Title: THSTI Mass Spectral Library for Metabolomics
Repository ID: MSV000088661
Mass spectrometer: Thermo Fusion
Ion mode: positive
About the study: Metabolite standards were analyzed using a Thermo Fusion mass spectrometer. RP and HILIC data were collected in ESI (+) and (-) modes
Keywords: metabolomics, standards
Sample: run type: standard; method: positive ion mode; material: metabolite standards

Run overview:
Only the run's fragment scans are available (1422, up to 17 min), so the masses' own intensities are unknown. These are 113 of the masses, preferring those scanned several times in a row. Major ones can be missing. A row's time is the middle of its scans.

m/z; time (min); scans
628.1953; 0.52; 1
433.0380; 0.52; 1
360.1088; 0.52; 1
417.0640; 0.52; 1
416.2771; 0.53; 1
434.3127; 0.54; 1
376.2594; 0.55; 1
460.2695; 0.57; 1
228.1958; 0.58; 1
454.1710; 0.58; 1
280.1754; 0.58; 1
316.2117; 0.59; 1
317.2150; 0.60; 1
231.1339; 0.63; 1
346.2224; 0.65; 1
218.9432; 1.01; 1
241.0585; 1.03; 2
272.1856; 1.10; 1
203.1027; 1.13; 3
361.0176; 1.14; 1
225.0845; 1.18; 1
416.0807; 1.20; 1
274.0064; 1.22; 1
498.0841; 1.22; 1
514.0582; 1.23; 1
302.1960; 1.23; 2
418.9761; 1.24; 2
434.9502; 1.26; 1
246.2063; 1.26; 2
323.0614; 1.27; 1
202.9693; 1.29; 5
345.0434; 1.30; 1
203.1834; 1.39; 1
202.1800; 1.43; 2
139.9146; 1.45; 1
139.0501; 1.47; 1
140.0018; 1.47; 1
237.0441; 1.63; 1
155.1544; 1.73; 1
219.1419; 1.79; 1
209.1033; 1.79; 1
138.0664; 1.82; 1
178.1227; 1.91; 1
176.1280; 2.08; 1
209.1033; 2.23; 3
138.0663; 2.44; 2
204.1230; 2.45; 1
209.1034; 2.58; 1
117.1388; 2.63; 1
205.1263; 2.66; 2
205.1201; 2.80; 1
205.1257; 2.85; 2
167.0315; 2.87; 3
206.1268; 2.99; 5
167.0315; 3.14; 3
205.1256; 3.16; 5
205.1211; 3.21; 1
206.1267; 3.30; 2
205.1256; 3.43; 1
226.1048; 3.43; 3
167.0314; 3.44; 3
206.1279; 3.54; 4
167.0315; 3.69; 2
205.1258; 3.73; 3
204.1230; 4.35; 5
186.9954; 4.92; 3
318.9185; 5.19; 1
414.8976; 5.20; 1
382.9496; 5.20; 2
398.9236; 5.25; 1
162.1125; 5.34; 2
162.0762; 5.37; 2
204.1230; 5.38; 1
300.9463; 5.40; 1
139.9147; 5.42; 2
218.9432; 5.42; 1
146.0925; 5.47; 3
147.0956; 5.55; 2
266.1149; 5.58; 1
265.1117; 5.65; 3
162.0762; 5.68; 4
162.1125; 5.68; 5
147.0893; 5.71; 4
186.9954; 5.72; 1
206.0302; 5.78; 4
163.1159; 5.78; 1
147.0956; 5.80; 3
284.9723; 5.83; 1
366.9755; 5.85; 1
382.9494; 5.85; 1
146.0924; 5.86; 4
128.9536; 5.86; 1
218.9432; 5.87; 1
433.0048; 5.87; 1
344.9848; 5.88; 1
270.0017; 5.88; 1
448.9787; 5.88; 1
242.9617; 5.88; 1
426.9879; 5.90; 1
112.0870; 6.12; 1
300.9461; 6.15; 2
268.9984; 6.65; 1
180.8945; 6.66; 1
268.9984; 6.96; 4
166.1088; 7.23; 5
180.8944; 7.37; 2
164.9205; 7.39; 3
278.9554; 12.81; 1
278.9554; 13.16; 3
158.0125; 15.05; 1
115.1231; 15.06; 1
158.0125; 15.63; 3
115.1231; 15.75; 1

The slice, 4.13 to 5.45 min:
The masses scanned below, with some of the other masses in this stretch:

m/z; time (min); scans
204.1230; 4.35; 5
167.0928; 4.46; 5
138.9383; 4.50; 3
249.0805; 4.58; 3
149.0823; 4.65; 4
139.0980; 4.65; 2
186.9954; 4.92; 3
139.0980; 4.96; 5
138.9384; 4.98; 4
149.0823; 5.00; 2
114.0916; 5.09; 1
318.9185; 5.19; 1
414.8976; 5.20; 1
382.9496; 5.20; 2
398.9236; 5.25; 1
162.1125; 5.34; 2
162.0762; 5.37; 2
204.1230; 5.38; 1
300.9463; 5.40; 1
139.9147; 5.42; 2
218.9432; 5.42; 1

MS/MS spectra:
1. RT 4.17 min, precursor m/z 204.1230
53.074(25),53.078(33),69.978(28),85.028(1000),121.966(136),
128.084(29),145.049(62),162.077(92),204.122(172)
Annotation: Composition C9H18NO4+; not identified further.
Assigned peaks:
- 85.028 C4H5O2+ loss of C5H13NO2
- 145.049 C6H9O4+ loss of C3H9N
- 162.077 C6H12NO4+ loss of C3H6
- 204.122 C9H18NO4+ precursor

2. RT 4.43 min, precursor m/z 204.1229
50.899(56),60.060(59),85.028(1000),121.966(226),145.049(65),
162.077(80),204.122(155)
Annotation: Composition C9H18NO4+; not identified further.
Assigned peaks:
- 85.028 C4H5O2+ loss of C5H13NO2
- 145.049 C6H9O4+ loss of C3H9N
- 204.122 C9H18NO4+ precursor

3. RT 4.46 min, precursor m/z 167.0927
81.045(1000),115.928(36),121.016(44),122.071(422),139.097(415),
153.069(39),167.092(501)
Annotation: Ion C7H11N4O+, likely [M+H]+ of C7H10N4O; structure open.
Assigned peaks:
- 81.045 C4H5N2+ loss of C3H6N2O
- 122.071 C6H8N3+ loss of CH3NO
- 139.097 C6H11N4+ loss of CO
- 167.092 C7H11N4O+ precursor
Structure candidates for C7H10N4O [M+H]+, most likely first:
- 4-amino-5-formamidomethyl-2-methylpyrimidine, Cc1ncc(CNC=O)c(N)n1 (0.37)
- something else (0.63)

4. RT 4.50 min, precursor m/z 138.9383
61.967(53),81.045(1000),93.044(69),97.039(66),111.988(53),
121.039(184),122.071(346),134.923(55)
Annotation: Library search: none. Formula: undetermined.

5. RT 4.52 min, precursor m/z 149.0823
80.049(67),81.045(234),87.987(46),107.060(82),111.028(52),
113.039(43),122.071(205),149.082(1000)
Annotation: Composition C7H9N4+; not identified further.
Assigned peaks:
- 80.049 C5H6N+ loss of C2H3N3
- 81.045 C4H5N2+ loss of C3H4N2
- 107.060 C6H7N2+ loss of CH2N2
- 122.071 C6H8N3+ loss of HCN
- 149.082 C7H9N4+ precursor

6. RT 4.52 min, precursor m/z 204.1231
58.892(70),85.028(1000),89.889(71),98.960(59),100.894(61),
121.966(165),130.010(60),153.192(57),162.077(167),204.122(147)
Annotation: Composition C9H18NO4+; not identified further.
Assigned peaks:
- 85.028 C4H5O2+ loss of C5H13NO2
- 204.122 C9H18NO4+ precursor

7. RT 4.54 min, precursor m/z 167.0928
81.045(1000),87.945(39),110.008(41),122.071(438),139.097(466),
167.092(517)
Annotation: Tentatively 4-amino-5-formamidomethyl-2-methylpyrimidine, Cc1ncc(CNC=O)c(N)n1 (C7H10N4O, [M+H]+).
Assigned peaks:
- 81.045 C4H5N2+ loss of C3H6N2O
- 122.071 C6H8N3+ loss of CH3NO
- 139.097 C6H11N4+ loss of CO
- 167.092 C7H11N4O+ precursor
Structure candidates for C7H10N4O [M+H]+, most likely first:
- 4-amino-5-formamidomethyl-2-methylpyrimidine, Cc1ncc(CNC=O)c(N)n1 (0.65)
- something else (0.35)

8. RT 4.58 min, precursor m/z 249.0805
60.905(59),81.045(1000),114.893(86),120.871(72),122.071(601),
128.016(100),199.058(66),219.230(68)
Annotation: Ion C11H13N4OS+, likely [M]+ of C11H13N4OS; structure open. Class: Diazines.
Assigned peaks:
- 81.045 C4H5N2+ loss of C7H8N2OS
- 122.071 C6H8N3+ loss of C5H5NOS
- 128.016 C5H6NOS+ loss of C6H7N3
Structure candidates for C11H13N4OS [M]+, most likely first:
- Cc1ncc(C[n+]2csc(C=O)c2C)c(N)n1 (in silico) (0.21)
- something else (0.79)

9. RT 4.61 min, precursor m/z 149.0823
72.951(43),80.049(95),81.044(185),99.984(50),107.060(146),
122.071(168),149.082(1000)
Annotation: Composition C7H9N4+; not identified further.
Assigned peaks:
- 80.049 C5H6N+ loss of C2H3N3
- 81.044 C4H5N2+ loss of C3H4N2
- 107.060 C6H7N2+ loss of CH2N2
- 122.071 C6H8N3+ loss of HCN
- 149.082 C7H9N4+ precursor

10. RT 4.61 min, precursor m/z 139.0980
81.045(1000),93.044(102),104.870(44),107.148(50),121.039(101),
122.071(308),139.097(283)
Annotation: Composition C6H11N4+; not identified further. Class: Diazines. May be an in-source fragment.
Assigned peaks:
- 81.045 C4H5N2+ loss of C2H6N2
- 93.044 C5H5N2+ loss of CH6N2
- 122.071 C6H8N3+ loss of NH3
- 139.097 C6H11N4+ precursor

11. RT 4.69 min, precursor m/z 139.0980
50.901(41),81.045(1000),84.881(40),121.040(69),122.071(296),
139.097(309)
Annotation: Composition C6H11N4+; not identified further. Class: Diazines. May be an in-source fragment.
Assigned peaks:
- 81.045 C4H5N2+ loss of C2H6N2
- 122.071 C6H8N3+ loss of NH3
- 139.097 C6H11N4+ precursor

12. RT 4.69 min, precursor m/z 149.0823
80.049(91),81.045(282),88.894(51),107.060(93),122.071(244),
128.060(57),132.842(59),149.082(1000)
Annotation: Composition C7H9N4+; not identified further.
Assigned peaks:
- 80.049 C5H6N+ loss of C2H3N3
- 81.045 C4H5N2+ loss of C3H4N2
- 107.060 C6H7N2+ loss of CH2N2
- 122.071 C6H8N3+ loss of HCN
- 149.082 C7H9N4+ precursor

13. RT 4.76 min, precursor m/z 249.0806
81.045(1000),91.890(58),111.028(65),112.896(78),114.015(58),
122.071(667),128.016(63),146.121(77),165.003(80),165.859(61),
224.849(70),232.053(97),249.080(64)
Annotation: Ion C11H13N4OS+, likely [M]+ of C11H13N4OS; structure open.
Assigned peaks:
- 81.045 C4H5N2+ loss of C7H8N2OS
- 122.071 C6H8N3+ loss of C5H5NOS
- 128.016 C5H6NOS+ loss of C6H7N3
- 232.053 C11H10N3OS+ loss of NH3
- 249.080 C11H13N4OS+ precursor
Structure candidates for C11H13N4OS [M]+, most likely first:
- Cc1ncc(C[n+]2csc(C=O)c2C)c(N)n1 (in silico) (0.21)
- something else (0.79)

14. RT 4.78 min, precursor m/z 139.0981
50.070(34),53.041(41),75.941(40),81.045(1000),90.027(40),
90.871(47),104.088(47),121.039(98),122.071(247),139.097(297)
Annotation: Composition C6H11N4+; not identified further. May be an in-source fragment.
Assigned peaks:
- 81.045 C4H5N2+ loss of C2H6N2
- 122.071 C6H8N3+ loss of NH3
- 139.097 C6H11N4+ precursor

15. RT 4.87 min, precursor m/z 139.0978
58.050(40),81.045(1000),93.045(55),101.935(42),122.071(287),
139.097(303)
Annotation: Composition C6H11N4+; not identified further. Class: Diazines. May be an in-source fragment.
Assigned peaks:
- 81.045 C4H5N2+ loss of C2H6N2
- 93.045 C5H5N2+ loss of CH6N2
- 122.071 C6H8N3+ loss of NH3
- 139.097 C6H11N4+ precursor

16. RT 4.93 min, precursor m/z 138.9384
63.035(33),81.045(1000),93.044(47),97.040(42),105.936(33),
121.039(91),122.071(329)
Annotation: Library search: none. Formula: undetermined.

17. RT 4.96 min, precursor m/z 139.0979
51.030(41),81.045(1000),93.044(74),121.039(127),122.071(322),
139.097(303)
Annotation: Composition C6H11N4+; not identified further. Class: Diazines. May be an in-source fragment.
Assigned peaks:
- 81.045 C4H5N2+ loss of C2H6N2
- 93.044 C5H5N2+ loss of CH6N2
- 122.071 C6H8N3+ loss of NH3
- 139.097 C6H11N4+ precursor

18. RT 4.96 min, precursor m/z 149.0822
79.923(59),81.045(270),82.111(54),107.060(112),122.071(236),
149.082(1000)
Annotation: Ion C7H9N4+, likely [M+H]+ of C7H8N4; structure open.
Assigned peaks:
- 81.045 C4H5N2+ loss of C3H4N2
- 107.060 C6H7N2+ loss of CH2N2
- 122.071 C6H8N3+ loss of HCN
- 149.082 C7H9N4+ precursor
Structure candidates for C7H8N4 [M+H]+, most likely first:
- 5,7-Dimethyl-[1,2,4]triazolo[4,3-a]pyrimidine, Cc1cc(C)n2cnnc2n1 (0.10)
- (4,6-Dimethylpyrimidin-2-yl)cyanamide, Cc1cc(C)nc(NC#N)n1 (0.03)
- something else (0.87)

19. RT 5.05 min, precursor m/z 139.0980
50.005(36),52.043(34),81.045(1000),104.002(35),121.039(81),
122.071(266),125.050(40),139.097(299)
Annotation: Composition C6H11N4+; not identified further. Class: Diazines. May be an in-source fragment.
Assigned peaks:
- 81.045 C4H5N2+ loss of C2H6N2
- 122.071 C6H8N3+ loss of NH3
- 139.097 C6H11N4+ precursor

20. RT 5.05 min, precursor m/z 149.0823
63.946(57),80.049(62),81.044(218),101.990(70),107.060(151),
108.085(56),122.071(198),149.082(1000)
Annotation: Composition C7H9N4+; not identified further.
Assigned peaks:
- 80.049 C5H6N+ loss of C2H3N3
- 81.044 C4H5N2+ loss of C3H4N2
- 107.060 C6H7N2+ loss of CH2N2
- 122.071 C6H8N3+ loss of HCN
- 149.082 C7H9N4+ precursor

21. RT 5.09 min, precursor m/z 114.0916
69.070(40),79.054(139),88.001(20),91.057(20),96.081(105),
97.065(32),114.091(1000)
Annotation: Composition C6H12NO+; not identified further.
Assigned peaks:
- 69.070 C5H9+ loss of CH3NO
- 79.054 C6H7+ loss of H2O + NH3
- 96.081 C6H10N+ loss of H2O
- 97.065 C6H9O+ loss of NH3
- 114.091 C6H12NO+ precursor

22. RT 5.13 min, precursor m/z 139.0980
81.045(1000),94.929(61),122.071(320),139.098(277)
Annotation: Composition C6H11N4+; not identified further. Class: Diazines. May be an in-source fragment.
Assigned peaks:
- 81.045 C4H5N2+ loss of C2H6N2
- 122.071 C6H8N3+ loss of NH3
- 139.098 C6H11N4+ precursor

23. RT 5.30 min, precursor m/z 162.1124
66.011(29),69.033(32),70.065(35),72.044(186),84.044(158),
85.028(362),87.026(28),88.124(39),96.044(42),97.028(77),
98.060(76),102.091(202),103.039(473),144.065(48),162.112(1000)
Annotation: Composition C7H16NO3+; not identified further. Class: Organonitrogen compounds.
Assigned peaks:
- 69.033 C4H5O+
- 70.065 C4H8N+ loss of C3H8O3
- 72.044 C3H6NO+ loss of C4H10O2
- 84.044 C4H6NO+
- 85.028 C4H5O2+
- 96.044 C5H6NO+
- 98.060 C5H8NO+
- 102.091 C5H12NO+ loss of C2H4O2
- 103.039 C4H7O3+ loss of C3H9N
- 162.112 C7H16NO3+ precursor

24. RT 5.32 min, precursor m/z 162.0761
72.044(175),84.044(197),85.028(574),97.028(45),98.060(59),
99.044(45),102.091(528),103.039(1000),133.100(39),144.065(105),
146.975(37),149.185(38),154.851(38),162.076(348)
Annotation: Composition C6H12NO4+; not identified further.
Assigned peaks:
- 72.044 C3H6NO+ loss of C3H6O3
- 84.044 C4H6NO+ loss of C2H6O3
- 85.028 C4H5O2+ loss of C2H7NO2
- 97.028 C5H5O2+
- 98.060 C5H8NO+ loss of CH2O2 + H2O
- 99.044 C5H7O2+ loss of CH5NO2
- 103.039 C4H7O3+ loss of C2H5NO
- 144.065 C6H10NO3+ loss of H2O
- 162.076 C6H12NO4+ precursor

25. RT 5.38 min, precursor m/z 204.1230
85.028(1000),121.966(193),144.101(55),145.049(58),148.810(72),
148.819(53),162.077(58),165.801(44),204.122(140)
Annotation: Composition C9H18NO4+; not identified further.
Assigned peaks:
- 85.028 C4H5O2+ loss of C5H13NO2
- 144.101 C7H14NO2+ loss of C2H4O2
- 145.049 C6H9O4+ loss of C3H9N
- 162.077 C6H12NO4+ loss of C3H6
- 204.122 C9H18NO4+ precursor

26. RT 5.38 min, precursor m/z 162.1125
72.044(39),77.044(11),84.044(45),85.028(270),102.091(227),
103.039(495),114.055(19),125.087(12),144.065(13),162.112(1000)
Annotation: Composition C7H16NO3+; not identified further.
Assigned peaks:
- 72.044 C3H6NO+ loss of C4H10O2
- 84.044 C4H6NO+
- 85.028 C4H5O2+
- 102.091 C5H12NO+ loss of C2H4O2
- 103.039 C4H7O3+ loss of C3H9N
- 162.112 C7H16NO3+ precursor

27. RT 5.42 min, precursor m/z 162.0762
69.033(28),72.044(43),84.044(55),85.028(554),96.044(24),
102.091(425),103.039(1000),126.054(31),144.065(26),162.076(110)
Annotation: Composition C6H12NO4+; not identified further.
Assigned peaks:
- 72.044 C3H6NO+ loss of C3H6O3
- 84.044 C4H6NO+ loss of C2H6O3
- 85.028 C4H5O2+ loss of C2H7NO2
- 103.039 C4H7O3+ loss of C2H5NO
- 162.076 C6H12NO4+ precursor

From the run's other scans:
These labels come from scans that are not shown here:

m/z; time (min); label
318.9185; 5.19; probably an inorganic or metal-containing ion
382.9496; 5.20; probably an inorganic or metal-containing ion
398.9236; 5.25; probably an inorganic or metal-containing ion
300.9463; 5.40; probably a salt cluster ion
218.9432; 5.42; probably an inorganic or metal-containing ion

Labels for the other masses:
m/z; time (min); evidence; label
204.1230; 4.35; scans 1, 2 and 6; C9H18NO4+
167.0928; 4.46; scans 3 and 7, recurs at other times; tentatively 4-amino-5-formamidomethyl-2-methylpyrimidine, C7H10N4O [M+H]+ (perhaps background, or a peak's tail)
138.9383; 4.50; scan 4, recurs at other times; not assigned (perhaps background, or a peak's tail)
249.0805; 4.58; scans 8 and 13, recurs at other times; probably C11H13N4OS [M]+ (perhaps background, or a peak's tail)
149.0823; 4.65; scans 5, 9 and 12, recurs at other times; C7H9N4+ (perhaps background, or a peak's tail)
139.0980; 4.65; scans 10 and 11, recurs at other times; C6H11N4+ (perhaps background, or a peak's tail)
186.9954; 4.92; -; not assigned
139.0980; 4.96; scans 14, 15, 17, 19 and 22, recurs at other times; probably C6H11N4+ (perhaps background, or a peak's tail)
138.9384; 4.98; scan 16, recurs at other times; not assigned (perhaps background, or a peak's tail)
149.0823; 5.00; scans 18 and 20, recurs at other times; probably C7H8N4 [M+H]+ (perhaps background, or a peak's tail)
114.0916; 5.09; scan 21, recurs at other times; C6H12NO+ (perhaps background, or a peak's tail)
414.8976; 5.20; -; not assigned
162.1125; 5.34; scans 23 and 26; C7H16NO3+
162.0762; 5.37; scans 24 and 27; C6H12NO4+
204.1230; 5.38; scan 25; C9H18NO4+
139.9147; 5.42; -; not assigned